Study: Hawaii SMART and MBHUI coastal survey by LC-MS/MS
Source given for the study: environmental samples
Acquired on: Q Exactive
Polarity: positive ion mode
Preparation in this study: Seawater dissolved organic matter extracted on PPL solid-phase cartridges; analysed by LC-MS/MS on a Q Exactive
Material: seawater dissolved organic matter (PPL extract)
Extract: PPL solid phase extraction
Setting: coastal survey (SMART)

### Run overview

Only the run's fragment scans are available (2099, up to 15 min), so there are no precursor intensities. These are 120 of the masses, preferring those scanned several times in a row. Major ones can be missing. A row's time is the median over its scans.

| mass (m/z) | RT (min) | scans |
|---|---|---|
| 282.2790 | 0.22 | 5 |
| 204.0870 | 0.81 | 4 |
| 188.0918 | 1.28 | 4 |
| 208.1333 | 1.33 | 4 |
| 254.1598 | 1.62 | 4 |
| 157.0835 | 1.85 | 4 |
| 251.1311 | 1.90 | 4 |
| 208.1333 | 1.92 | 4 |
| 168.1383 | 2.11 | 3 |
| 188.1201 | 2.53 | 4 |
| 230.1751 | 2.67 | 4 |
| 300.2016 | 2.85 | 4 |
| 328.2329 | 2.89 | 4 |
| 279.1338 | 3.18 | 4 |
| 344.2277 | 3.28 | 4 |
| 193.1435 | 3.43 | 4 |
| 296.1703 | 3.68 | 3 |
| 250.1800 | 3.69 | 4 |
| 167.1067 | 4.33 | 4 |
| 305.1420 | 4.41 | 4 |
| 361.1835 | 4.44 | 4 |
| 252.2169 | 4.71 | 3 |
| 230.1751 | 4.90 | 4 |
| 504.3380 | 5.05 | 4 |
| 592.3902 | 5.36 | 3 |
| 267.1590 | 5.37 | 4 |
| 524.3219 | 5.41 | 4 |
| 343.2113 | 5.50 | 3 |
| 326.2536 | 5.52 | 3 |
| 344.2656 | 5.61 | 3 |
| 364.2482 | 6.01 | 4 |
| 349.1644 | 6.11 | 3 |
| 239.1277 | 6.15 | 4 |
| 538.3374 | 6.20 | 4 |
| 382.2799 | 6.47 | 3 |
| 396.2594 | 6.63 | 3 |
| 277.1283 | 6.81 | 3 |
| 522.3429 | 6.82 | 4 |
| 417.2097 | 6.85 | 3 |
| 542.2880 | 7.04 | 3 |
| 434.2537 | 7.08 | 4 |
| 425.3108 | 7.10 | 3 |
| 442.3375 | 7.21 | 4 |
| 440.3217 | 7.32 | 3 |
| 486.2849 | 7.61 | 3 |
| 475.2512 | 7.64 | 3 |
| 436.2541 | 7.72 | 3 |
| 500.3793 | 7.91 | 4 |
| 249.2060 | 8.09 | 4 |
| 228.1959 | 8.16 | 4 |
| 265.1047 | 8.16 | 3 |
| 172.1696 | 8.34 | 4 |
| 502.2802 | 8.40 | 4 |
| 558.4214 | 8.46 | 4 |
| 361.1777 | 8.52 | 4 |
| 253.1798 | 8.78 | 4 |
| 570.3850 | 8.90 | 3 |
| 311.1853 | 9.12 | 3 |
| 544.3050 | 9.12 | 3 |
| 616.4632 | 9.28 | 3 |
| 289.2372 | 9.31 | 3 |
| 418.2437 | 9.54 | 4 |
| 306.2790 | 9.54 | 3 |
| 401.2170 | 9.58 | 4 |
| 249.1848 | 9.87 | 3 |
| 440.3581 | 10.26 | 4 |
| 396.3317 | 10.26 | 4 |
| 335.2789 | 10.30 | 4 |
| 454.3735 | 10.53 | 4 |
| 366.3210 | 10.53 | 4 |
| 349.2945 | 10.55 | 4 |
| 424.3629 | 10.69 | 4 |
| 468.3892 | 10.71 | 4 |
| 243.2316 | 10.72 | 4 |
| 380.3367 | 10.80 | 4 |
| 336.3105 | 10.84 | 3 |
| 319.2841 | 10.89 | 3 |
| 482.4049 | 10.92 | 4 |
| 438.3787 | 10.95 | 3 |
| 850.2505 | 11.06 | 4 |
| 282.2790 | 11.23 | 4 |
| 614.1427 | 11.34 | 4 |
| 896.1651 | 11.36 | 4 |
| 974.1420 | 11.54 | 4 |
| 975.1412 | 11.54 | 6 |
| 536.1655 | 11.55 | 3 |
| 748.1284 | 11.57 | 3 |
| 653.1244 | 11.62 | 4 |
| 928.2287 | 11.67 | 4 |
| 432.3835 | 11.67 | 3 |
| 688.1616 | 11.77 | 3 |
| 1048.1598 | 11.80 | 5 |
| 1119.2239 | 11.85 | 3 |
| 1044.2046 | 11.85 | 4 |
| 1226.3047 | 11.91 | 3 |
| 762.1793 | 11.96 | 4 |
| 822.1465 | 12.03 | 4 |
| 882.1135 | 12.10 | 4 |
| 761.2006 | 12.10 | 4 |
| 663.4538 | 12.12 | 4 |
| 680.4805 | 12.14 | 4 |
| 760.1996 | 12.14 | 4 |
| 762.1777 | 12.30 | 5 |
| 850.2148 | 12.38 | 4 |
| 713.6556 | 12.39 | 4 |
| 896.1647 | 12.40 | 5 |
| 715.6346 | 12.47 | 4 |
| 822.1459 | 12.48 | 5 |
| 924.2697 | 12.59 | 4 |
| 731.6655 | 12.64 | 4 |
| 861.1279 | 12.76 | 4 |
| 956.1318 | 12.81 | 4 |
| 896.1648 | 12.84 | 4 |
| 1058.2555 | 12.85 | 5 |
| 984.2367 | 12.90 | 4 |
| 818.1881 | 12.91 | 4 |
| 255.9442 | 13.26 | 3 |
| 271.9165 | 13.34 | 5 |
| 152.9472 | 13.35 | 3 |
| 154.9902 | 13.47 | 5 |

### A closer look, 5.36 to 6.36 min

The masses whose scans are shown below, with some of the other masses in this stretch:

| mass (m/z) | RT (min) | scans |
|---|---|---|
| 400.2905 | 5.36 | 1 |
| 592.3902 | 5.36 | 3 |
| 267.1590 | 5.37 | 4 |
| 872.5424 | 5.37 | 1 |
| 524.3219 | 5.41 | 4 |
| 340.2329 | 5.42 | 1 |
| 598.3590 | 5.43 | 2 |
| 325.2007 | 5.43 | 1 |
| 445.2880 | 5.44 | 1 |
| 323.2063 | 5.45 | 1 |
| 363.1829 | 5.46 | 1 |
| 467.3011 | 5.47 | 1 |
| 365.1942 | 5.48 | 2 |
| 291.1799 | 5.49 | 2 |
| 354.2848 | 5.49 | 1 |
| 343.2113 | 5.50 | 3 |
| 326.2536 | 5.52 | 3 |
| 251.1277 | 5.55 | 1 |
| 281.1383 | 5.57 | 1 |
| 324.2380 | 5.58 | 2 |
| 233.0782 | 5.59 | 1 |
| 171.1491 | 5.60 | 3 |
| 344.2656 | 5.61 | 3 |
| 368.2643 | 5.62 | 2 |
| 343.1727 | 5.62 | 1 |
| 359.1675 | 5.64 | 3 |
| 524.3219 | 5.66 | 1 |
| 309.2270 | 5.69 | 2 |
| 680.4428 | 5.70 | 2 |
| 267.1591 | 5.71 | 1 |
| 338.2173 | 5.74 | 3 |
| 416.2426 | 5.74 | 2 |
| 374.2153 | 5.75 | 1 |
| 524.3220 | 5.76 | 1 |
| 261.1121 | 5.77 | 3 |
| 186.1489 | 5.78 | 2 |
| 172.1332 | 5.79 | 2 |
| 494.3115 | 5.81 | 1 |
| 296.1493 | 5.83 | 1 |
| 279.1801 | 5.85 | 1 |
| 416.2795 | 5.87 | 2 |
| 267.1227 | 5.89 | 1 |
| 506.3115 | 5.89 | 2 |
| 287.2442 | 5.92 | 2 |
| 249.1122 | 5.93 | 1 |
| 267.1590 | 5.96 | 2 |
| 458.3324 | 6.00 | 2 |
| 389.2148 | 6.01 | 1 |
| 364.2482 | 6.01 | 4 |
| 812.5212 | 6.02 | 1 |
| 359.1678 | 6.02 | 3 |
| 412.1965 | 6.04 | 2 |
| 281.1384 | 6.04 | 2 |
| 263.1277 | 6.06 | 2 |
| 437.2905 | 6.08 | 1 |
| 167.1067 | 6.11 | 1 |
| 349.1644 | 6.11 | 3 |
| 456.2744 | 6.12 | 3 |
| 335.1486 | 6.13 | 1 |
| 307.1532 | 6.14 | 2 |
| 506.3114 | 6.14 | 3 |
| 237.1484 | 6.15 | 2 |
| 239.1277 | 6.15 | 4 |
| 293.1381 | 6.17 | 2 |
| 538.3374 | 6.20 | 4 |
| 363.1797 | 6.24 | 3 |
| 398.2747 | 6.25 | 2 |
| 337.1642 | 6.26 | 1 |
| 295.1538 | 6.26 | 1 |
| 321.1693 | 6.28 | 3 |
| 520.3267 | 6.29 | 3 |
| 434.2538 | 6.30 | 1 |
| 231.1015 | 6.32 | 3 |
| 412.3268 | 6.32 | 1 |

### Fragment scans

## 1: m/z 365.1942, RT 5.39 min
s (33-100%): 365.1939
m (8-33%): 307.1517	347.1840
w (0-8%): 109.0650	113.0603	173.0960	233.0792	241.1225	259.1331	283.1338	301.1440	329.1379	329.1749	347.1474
Likely formula C18H30O6 ([M+Na]+, ion C18H30NaO6+). A better scan would help confirm this.
Fragment ions: m/z 109.0650 C7H9O+ | m/z 113.0603 C6H9O2+ | m/z 173.0960 C12H13O+ | m/z 233.0792 C11H14NaO4+ | m/z 241.1225 C16H17O2+ | m/z 259.1331 C16H19O3+ | m/z 307.1517 C15H24NaO5+ | m/z 347.1840 C18H28NaO5+ | m/z 365.1939 precursor
Possible structures for C18H30O6 [M+Na]+ (probability): COC(=O)C=C(C)CC1OCC(CC=CC(C)C(C)O)C(O)C1O, p=18% | 2,3-Dinor-TXB2 (LMFA03030003), CCCCCC(O)C=CC1OC(O)CC(O)C1CC=CCC(=O)O, p=8% | none of these, p=74%

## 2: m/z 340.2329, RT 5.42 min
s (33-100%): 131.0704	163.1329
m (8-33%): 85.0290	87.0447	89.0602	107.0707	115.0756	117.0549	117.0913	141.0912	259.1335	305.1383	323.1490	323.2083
Best ion formula, uncertain: C15H34NO7+.
Fragment ions: m/z 85.0290 C4H5O2+ | m/z 87.0447 C4H7O2+ | m/z 89.0602 C4H9O2+ | m/z 107.0707 C4H11O3+ | m/z 115.0756 C6H11O2+ | m/z 117.0549 C5H9O3+ | m/z 117.0913 C6H13O2+ | m/z 131.0704 C6H11O3+ | m/z 141.0912 C8H13O2+ | m/z 163.1329 C8H19O3+

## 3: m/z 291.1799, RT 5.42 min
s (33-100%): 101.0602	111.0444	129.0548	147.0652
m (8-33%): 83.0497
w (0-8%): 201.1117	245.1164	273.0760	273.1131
Likely formula C14H26O6 ([M+H]+, ion C14H27O6+).
Fragment ions: m/z 83.0497 C5H7O+ | m/z 101.0602 C5H9O2+ | m/z 111.0444 C6H7O2+ | m/z 129.0548 C6H9O3+ | m/z 147.0652 C6H11O4+ | m/z 201.1117 C10H17O4+

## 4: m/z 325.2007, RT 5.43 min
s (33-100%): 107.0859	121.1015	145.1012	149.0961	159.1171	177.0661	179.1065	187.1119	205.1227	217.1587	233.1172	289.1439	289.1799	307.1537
Likely formula C18H28O5 ([M+H]+, ion C18H29O5+).
Fragment ions: m/z 107.0859 C8H11+ | m/z 121.1015 C9H13+ | m/z 145.1012 C11H13+ | m/z 149.0961 C10H13O+ | m/z 159.1171 C12H15+ | m/z 179.1065 C11H15O2+ | m/z 205.1227 C13H17O2+ | m/z 217.1587 C15H21O+ | m/z 289.1799 C18H25O3+

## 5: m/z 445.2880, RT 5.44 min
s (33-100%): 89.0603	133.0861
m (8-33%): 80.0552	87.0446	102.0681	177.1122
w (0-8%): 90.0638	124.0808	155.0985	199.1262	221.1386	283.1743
Low-mass fragments fit 133.0861 C6H13O3+, 89.0603 C4H9O2+, 87.0446 C4H7O2+. Often a marker: 133.0861 (polyethylene glycol unit), 89.0603 (polyethylene glycol unit); isomers are possible. No confident formula. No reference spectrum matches.

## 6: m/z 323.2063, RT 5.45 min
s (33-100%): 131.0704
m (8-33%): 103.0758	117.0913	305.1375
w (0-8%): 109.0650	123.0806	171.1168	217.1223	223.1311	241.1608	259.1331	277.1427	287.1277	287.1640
Best ion formula, uncertain: C15H31O7+.
Fragment ions: m/z 103.0758 C5H11O2+ | m/z 109.0650 C7H9O+ | m/z 117.0913 C6H13O2+ | m/z 123.0806 C8H11O+ | m/z 131.0704 C6H11O3+ | m/z 171.1168 C13H15+

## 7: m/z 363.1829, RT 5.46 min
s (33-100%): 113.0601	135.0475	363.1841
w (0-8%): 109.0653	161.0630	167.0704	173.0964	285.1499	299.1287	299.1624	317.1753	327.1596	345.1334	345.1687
Low-mass fragments fit 113.0601 C6H9O2+. Candidate ion formulas, none certain: C17H31O6S+, score 0.10. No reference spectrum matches.

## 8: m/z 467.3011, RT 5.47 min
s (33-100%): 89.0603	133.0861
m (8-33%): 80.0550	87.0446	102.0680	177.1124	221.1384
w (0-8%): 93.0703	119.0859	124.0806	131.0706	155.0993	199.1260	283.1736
Low-mass fragments fit 133.0861 C6H13O3+, 89.0603 C4H9O2+, 87.0446 C4H7O2+. Often a marker: 133.0861 (polyethylene glycol unit), 89.0603 (polyethylene glycol unit); isomers are possible. Candidate ion formulas, none certain: C26H43O7+, score 0.28. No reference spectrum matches.

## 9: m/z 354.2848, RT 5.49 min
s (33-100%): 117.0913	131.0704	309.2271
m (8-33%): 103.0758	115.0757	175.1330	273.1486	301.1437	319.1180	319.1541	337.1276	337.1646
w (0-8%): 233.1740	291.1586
Best ion formula, uncertain: C17H40NO6+.
Fragment ions: m/z 103.0758 C5H11O2+ | m/z 115.0757 C6H11O2+ | m/z 117.0913 C6H13O2+ | m/z 131.0704 C6H11O3+ | m/z 175.1330 C9H19O3+ | m/z 309.2271 C15H33O6+

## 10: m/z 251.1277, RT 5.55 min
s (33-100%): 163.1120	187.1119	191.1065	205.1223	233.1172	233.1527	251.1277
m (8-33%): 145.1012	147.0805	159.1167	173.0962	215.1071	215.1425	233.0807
The ion is C14H19O4+.
Fragment ions: m/z 145.1012 C11H13+ | m/z 147.0805 C10H11O+ | m/z 159.1167 C12H15+ | m/z 163.1120 C11H15O+ | m/z 173.0962 C12H13O+ | m/z 187.1119 C13H15O+ | m/z 191.1065 C12H15O2+ | m/z 205.1223 C13H17O2+ | m/z 215.1071 C14H15O2+ | m/z 233.1172 C14H17O3+ | m/z 251.1277 precursor

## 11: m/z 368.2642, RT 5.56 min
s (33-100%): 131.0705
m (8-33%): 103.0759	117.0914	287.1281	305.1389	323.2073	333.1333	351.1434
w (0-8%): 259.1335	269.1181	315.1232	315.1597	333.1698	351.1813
Best ion formula, uncertain: C17H38NO7+.
Fragment ions: m/z 103.0759 C5H11O2+ | m/z 117.0914 C6H13O2+ | m/z 131.0705 C6H11O3+ | m/z 323.2073 C15H31O7+

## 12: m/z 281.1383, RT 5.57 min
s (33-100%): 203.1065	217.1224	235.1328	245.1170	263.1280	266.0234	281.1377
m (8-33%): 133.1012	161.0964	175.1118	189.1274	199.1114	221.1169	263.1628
Likely formula C15H20O5 ([M+H]+, ion C15H21O5+).
Fragment ions: m/z 133.1012 C10H13+ | m/z 161.0964 C11H13O+ | m/z 175.1118 C12H15O+ | m/z 189.1274 C13H17O+ | m/z 199.1114 C14H15O+ | m/z 203.1065 C13H15O2+ | m/z 217.1224 C14H17O2+ | m/z 221.1169 C13H17O3+ | m/z 235.1328 C14H19O3+ | m/z 245.1170 C15H17O3+ | m/z 263.1280 C15H19O4+ | m/z 281.1377 precursor

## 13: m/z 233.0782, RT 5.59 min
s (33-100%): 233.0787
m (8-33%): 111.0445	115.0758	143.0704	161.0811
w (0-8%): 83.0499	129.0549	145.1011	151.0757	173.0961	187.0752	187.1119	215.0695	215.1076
Best ion formula, uncertain: C11H14NaO4+.
Fragment ions: m/z 83.0499 C5H7O+ | m/z 111.0445 C6H7O2+ | m/z 115.0758 C6H11O2+ | m/z 129.0549 C6H9O3+ | m/z 143.0704 C7H11O3+ | m/z 151.0757 C9H11O2+ | m/z 161.0811 C7H13O4+ | m/z 233.0787 precursor

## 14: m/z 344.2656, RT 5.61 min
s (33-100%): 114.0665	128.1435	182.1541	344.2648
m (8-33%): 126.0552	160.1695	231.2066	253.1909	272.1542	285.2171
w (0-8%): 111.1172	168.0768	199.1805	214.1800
Candidate ion formulas, none certain: C16H34N5O3+, score 0.87. Top candidate: [M+H]+ of C16H33N5O3. Under C16H34N5O3+: fragment formulas: 285.2171 C15H29N2O3+, 253.1909 C14H25N2O2+, 231.2066 C12H27N2O2+, 214.1800 C12H24NO2+, 199.1805 C11H23N2O+, 182.1541 C11H20NO+, 168.0768 C7H10N3O2+, 160.1695 C9H22NO+, 128.1435 C8H18N+, 126.0552 C6H8NO2+, 114.0665 C4H8N3O+, 111.1172 C8H15+. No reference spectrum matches.

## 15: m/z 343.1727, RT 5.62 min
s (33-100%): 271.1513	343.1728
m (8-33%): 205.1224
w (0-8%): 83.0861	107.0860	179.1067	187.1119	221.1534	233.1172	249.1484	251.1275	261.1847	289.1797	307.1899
Likely formula C15H28O7 ([M+Na]+, ion C15H28NaO7+). Another ion of the same compound would help confirm this.
Fragment ions: m/z 83.0861 C6H11+ | m/z 107.0860 C8H11+ | m/z 179.1067 C11H15O2+ | m/z 187.1119 C13H15O+ | m/z 205.1224 C13H17O2+ | m/z 221.1534 C14H21O2+ | m/z 233.1172 C14H17O3+ | m/z 249.1484 C15H21O3+ | m/z 251.1275 C14H19O4+ | m/z 271.1513 C12H24NaO5+ | m/z 343.1728 precursor

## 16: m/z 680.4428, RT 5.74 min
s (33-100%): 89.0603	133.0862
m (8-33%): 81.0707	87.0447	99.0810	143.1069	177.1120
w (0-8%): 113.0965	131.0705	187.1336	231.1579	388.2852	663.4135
Tentatively OCCOCCOCCOCCOCCOCCOCCCCOCCOCCOCCOCCOCCOCCOCCO or a related isomer (C30H62O15, [M+NH4]+).
Fragment ions: m/z 81.0707 C6H9+ | m/z 87.0447 C4H7O2+ | m/z 89.0603 C4H9O2+ | m/z 99.0810 C6H11O+ | m/z 113.0965 C7H13O+ | m/z 133.0862 C6H13O3+ | m/z 143.1069 C8H15O2+ | m/z 177.1120 C8H17O4+ | m/z 187.1336 C10H19O3+

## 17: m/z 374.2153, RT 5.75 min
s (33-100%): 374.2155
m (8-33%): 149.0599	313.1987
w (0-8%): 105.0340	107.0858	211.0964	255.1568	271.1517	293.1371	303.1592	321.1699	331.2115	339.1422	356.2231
Best ion formula, uncertain: C16H33NNaO7+. Another ion of the same compound would help confirm this.
Fragment ions: m/z 105.0340 C7H5O+ | m/z 107.0858 C8H11+ | m/z 149.0599 C9H9O2+ | m/z 255.1568 C12H24NaO4+ | m/z 271.1517 C12H24NaO5+ | m/z 313.1987 C15H30NaO5+ | m/z 374.2155 precursor

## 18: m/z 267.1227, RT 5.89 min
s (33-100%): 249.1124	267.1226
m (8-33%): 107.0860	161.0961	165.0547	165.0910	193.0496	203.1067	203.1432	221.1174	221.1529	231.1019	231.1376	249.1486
The ion is C14H19O5+.
Fragment ions: m/z 107.0860 C8H11+ | m/z 161.0961 C11H13O+ | m/z 165.0547 C9H9O3+ | m/z 165.0910 C10H13O2+ | m/z 193.0496 C10H9O4+ | m/z 203.1067 C13H15O2+ | m/z 221.1174 C13H17O3+ | m/z 231.1019 C14H15O3+ | m/z 249.1124 C14H17O4+ | m/z 267.1226 precursor

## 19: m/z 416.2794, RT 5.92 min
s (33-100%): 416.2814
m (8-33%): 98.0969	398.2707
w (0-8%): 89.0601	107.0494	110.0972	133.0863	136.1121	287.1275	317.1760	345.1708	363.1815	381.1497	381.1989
The ion is C25H38NO4+.
Fragment ions: m/z 98.0969 C6H12N+ | m/z 107.0494 C7H7O+ | m/z 110.0972 C7H12N+ | m/z 136.1121 C9H14N+ | m/z 287.1275 C17H19O4+ | m/z 317.1760 C19H25O4+ | m/z 398.2707 C25H36NO3+ | m/z 416.2814 precursor

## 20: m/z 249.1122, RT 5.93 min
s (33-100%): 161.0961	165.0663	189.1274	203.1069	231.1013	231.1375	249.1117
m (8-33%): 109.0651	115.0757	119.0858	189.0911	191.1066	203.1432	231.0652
The ion is C14H17O4+.
Fragment ions: m/z 109.0651 C7H9O+ | m/z 115.0757 C6H11O2+ | m/z 119.0858 C9H11+ | m/z 161.0961 C11H13O+ | m/z 189.0911 C12H13O2+ | m/z 191.1066 C12H15O2+ | m/z 203.1069 C13H15O2+ | m/z 231.1013 C14H15O3+ | m/z 249.1117 precursor

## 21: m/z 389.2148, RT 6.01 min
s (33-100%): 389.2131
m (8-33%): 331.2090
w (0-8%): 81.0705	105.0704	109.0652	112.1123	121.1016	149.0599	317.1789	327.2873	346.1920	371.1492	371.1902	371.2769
Low-mass fragments fit 121.1016 C9H13+, 112.1123 C7H14N+, 109.0652 C7H9O+, 105.0704 C8H9+, 81.0705 C6H9+. No confident formula. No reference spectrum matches.

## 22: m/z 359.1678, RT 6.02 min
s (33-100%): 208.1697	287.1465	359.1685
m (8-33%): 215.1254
Best ion formula, uncertain: C15H28NaO8+.
Fragment ions: m/z 215.1254 C9H20NaO4+ | m/z 287.1465 C12H24NaO6+ | m/z 359.1685 precursor
Possible structures for C15H28O8 [M+Na]+ (probability): C=COCCOCCOCCOCCOCCOCCC(=O)O, p=12% | none of these, p=88%

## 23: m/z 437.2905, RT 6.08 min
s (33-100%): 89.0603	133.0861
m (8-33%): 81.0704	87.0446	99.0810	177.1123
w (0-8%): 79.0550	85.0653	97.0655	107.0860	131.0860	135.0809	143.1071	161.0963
Candidate ion formulas, none certain: C25H41O6+, score 0.57. Under C25H41O6+: fragments: 161.0963 C11H13O+, 143.1071 C8H15O2+, 135.0809 C9H11O+, 131.0860 C10H11+, 107.0860 C8H11+, 99.0810 C6H11O+, 97.0655 C6H9O+, 87.0446 C4H7O2+, 85.0653 C5H9O+, 81.0704 C6H9+, 79.0550 C6H7+. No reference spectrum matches.

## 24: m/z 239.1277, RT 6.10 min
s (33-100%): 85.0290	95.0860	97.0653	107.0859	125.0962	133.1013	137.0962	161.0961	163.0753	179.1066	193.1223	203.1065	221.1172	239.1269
Likely formula C13H18O4 ([M+H]+, ion C13H19O4+).
Fragment ions: m/z 85.0290 C4H5O2+ | m/z 95.0860 C7H11+ | m/z 97.0653 C6H9O+ | m/z 107.0859 C8H11+ | m/z 125.0962 C8H13O+ | m/z 133.1013 C10H13+ | m/z 137.0962 C9H13O+ | m/z 161.0961 C11H13O+ | m/z 163.0753 C10H11O2+ | m/z 179.1066 C11H15O2+ | m/z 193.1223 C12H17O2+ | m/z 203.1065 C13H15O2+ | m/z 221.1172 C13H17O3+ | m/z 239.1269 precursor

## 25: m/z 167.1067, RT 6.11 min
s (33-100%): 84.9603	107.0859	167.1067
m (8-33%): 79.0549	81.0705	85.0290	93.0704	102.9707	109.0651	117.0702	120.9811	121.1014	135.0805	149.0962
Likely formula C10H14O2 ([M+H]+, ion C10H15O2+).
Fragment ions: m/z 79.0549 C6H7+ | m/z 81.0705 C6H9+ | m/z 85.0290 C4H5O2+ | m/z 93.0704 C7H9+ | m/z 107.0859 C8H11+ | m/z 109.0651 C7H9O+ | m/z 117.0702 C9H9+ | m/z 121.1014 C9H13+ | m/z 135.0805 C9H11O+ | m/z 149.0962 C10H13O+ | m/z 167.1067 precursor

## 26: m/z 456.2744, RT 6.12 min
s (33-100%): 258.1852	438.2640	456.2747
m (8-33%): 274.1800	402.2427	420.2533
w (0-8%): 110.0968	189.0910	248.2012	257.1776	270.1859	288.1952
The ion is C27H38NO5+.
Fragment ions: m/z 110.0968 C7H12N+ | m/z 248.2012 C16H26NO+ | m/z 258.1852 C17H24NO+ | m/z 274.1800 C17H24NO2+ | m/z 402.2427 C27H32NO2+ | m/z 420.2533 C27H34NO3+ | m/z 438.2640 C27H36NO4+ | m/z 456.2747 precursor

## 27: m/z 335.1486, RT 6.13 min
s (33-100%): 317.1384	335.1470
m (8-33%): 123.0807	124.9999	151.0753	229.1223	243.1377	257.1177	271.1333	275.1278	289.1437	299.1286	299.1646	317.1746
Precursor loses H2O to 317.1384, 2 H2O to 299.1286, C2H4O2 to 275.1278, CH2O2 + H2O to 271.1333. Low-mass fragments fit 123.0807 C8H11O+. No confident formula. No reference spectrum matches.

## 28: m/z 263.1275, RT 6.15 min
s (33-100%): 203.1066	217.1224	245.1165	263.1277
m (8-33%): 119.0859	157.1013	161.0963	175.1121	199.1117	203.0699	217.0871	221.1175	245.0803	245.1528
The ion is C15H19O4+.
Fragment ions: m/z 119.0859 C9H11+ | m/z 157.1013 C12H13+ | m/z 161.0963 C11H13O+ | m/z 175.1121 C12H15O+ | m/z 199.1117 C14H15O+ | m/z 203.0699 C12H11O3+ | m/z 203.1066 C13H15O2+ | m/z 217.0871 C13H13O3+ | m/z 217.1224 C14H17O2+ | m/z 221.1175 C13H17O3+ | m/z 263.1277 precursor

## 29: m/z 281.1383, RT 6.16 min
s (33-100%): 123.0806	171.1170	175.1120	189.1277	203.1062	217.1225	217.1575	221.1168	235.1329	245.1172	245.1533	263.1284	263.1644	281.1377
Likely formula C15H20O5 ([M+H]+, ion C15H21O5+).
Fragment ions: m/z 123.0806 C8H11O+ | m/z 171.1170 C13H15+ | m/z 175.1120 C12H15O+ | m/z 189.1277 C13H17O+ | m/z 203.1062 C13H15O2+ | m/z 217.1225 C14H17O2+ | m/z 221.1168 C13H17O3+ | m/z 235.1329 C14H19O3+ | m/z 245.1172 C15H17O3+ | m/z 263.1284 C15H19O4+ | m/z 281.1377 precursor

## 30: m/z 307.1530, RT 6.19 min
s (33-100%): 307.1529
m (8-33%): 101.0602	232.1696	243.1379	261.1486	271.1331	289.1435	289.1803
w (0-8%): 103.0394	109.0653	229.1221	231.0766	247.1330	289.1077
Likely formula C17H22O5 ([M+H]+, ion C17H23O5+).
Fragment ions: m/z 101.0602 C5H9O2+ | m/z 103.0394 C4H7O3+ | m/z 109.0653 C7H9O+ | m/z 229.1221 C15H17O2+ | m/z 243.1379 C16H19O2+ | m/z 247.1330 C15H19O3+ | m/z 261.1486 C16H21O3+ | m/z 271.1331 C17H19O3+ | m/z 289.1435 C17H21O4+ | m/z 307.1529 precursor

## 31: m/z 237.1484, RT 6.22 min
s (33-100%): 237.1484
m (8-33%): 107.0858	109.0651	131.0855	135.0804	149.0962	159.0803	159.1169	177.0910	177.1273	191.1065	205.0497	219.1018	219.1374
Likely formula C14H20O3 ([M+H]+, ion C14H21O3+).
Fragment ions: m/z 107.0858 C8H11+ | m/z 109.0651 C7H9O+ | m/z 131.0855 C10H11+ | m/z 135.0804 C9H11O+ | m/z 149.0962 C10H13O+ | m/z 159.0803 C11H11O+ | m/z 159.1169 C12H15+ | m/z 177.0910 C11H13O2+ | m/z 177.1273 C12H17O+ | m/z 191.1065 C12H15O2+ | m/z 237.1484 precursor

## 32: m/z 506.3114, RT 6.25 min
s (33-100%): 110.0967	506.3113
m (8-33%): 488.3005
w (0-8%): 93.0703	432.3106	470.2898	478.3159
Best ion formula, uncertain: C28H44NO7+.
Fragment ions: m/z 93.0703 C7H9+ | m/z 110.0967 C7H12N+ | m/z 432.3106 C26H42NO4+ | m/z 470.2898 C28H40NO5+ | m/z 488.3005 C28H42NO6+ | m/z 506.3113 precursor

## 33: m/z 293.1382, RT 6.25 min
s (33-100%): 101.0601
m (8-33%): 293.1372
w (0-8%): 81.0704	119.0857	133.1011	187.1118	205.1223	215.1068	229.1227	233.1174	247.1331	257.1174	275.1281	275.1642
The ion is C16H21O5+.
Fragment ions: m/z 101.0601 C5H9O2+ | m/z 133.1011 C10H13+ | m/z 187.1118 C13H15O+ | m/z 215.1068 C14H15O2+ | m/z 229.1227 C15H17O2+ | m/z 233.1174 C14H17O3+ | m/z 247.1331 C15H19O3+ | m/z 275.1281 C16H19O4+ | m/z 293.1372 precursor

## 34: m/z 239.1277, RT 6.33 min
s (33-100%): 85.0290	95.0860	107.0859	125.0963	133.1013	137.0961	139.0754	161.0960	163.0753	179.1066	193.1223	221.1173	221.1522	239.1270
Likely formula C13H18O4 ([M+H]+, ion C13H19O4+).
Fragment ions: m/z 85.0290 C4H5O2+ | m/z 95.0860 C7H11+ | m/z 107.0859 C8H11+ | m/z 125.0963 C8H13O+ | m/z 133.1013 C10H13+ | m/z 137.0961 C9H13O+ | m/z 139.0754 C8H11O2+ | m/z 161.0960 C11H13O+ | m/z 163.0753 C10H11O2+ | m/z 179.1066 C11H15O2+ | m/z 193.1223 C12H17O2+ | m/z 221.1173 C13H17O3+ | m/z 239.1270 precursor

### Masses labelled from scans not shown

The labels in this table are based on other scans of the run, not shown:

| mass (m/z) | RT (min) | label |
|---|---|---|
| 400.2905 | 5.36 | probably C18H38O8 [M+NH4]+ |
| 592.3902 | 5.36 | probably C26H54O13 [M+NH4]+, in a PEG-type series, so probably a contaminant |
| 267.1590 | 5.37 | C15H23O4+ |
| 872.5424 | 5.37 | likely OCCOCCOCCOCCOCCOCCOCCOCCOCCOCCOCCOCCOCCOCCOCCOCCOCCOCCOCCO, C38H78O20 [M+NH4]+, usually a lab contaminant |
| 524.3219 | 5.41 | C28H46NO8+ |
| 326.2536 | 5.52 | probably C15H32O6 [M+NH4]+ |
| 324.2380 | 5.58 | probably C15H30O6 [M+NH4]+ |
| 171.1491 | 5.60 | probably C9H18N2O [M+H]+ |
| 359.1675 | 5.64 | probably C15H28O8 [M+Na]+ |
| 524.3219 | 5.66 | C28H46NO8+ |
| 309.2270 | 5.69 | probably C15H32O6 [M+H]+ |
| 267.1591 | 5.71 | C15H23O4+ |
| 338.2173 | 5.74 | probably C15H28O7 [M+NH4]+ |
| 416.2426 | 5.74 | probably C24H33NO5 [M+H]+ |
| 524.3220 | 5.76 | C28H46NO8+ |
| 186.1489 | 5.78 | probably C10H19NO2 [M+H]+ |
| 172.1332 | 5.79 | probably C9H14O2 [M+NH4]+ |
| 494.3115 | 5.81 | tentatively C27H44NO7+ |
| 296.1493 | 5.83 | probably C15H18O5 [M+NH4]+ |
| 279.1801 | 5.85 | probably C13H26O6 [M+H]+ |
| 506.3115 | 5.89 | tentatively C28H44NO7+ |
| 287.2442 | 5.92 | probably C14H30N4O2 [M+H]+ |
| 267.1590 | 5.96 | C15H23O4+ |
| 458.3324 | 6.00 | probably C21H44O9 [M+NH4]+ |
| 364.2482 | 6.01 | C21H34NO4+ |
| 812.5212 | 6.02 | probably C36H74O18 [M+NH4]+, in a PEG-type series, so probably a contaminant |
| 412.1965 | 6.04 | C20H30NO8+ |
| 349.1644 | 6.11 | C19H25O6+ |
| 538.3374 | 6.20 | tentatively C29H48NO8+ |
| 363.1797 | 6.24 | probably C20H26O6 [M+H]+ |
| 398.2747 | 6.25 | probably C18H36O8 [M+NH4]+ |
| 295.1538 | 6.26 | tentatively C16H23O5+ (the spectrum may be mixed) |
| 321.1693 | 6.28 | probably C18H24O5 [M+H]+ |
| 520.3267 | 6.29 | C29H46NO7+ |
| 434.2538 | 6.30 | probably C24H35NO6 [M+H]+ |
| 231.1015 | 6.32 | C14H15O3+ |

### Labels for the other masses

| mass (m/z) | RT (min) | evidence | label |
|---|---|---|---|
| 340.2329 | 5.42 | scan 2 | tentatively C15H34NO7+ |
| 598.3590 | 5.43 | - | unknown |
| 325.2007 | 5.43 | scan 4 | probably C18H28O5 [M+H]+ |
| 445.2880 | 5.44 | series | probably an ethoxylated polymer, one of a series with steps of C2H4O |
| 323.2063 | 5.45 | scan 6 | tentatively C15H31O7+ |
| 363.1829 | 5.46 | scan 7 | unknown |
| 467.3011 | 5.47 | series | probably an ethoxylated polymer, one of a series with steps of C2H4O |
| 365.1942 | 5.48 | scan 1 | probably C18H30O6 [M+Na]+ |
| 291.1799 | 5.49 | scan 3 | probably C14H26O6 [M+H]+ |
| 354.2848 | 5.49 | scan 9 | tentatively C17H40NO6+ |
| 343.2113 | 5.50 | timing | probably [M+H]+ of the molecule that gives 365.1942 (C18H30O6) |
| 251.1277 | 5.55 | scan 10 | C14H19O4+ |
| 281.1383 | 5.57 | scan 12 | probably C15H20O5 [M+H]+ |
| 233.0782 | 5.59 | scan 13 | tentatively C11H14NaO4+ |
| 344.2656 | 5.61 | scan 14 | unknown |
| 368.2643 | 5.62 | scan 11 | tentatively C17H38NO7+ |
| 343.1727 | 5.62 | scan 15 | probably C15H28O7 [M+Na]+ |
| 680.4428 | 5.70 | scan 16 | tentatively OCCOCCOCCOCCOCCOCCOCCCCOCCOCCOCCOCCOCCOCCOCCO or an isomer, C30H62O15 [M+NH4]+, usually a lab contaminant |
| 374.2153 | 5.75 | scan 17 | tentatively C16H33NNaO7+ |
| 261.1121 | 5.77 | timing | probably [M+H-H2O]+ of the molecule that gives 296.1493 (C15H18O5) |
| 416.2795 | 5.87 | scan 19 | C25H38NO4+ |
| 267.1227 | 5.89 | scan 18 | C14H19O5+ |
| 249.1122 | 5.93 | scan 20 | C14H17O4+ |
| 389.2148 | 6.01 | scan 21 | unknown |
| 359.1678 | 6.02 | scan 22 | tentatively C15H28NaO8+ |
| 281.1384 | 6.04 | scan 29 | probably C15H20O5 [M+H]+ |
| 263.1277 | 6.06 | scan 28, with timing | probably [M+H-H2O]+ of the molecule that gives 281.1384 (C15H20O5) |
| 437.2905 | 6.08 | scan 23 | unknown |
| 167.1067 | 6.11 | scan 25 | probably C10H14O2 [M+H]+ |
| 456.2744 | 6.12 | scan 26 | C27H38NO5+ |
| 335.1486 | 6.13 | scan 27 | unknown |
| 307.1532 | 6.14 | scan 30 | probably C17H22O5 [M+H]+ |
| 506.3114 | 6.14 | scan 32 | tentatively C28H44NO7+ |
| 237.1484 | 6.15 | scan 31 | probably C14H20O3 [M+H]+ |
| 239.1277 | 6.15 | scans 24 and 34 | probably C13H18O4 [M+H]+ |
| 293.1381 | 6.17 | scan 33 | C16H21O5+ |
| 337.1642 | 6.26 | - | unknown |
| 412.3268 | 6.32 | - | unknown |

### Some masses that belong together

- At 5.48 min, 2 masses probably come from one molecule, C18H30O6: 365.1942 [M+Na]+ and 343.2113 [M+H]+.
- At 5.83 min, 2 masses probably come from one molecule, C15H18O5: 296.1493 [M+NH4]+ and 261.1121 [M+H-H2O]+.
- At 6.04 min, 2 masses probably come from one molecule, C15H20O5: 281.1384 [M+H]+ and 263.1277 [M+H-H2O]+.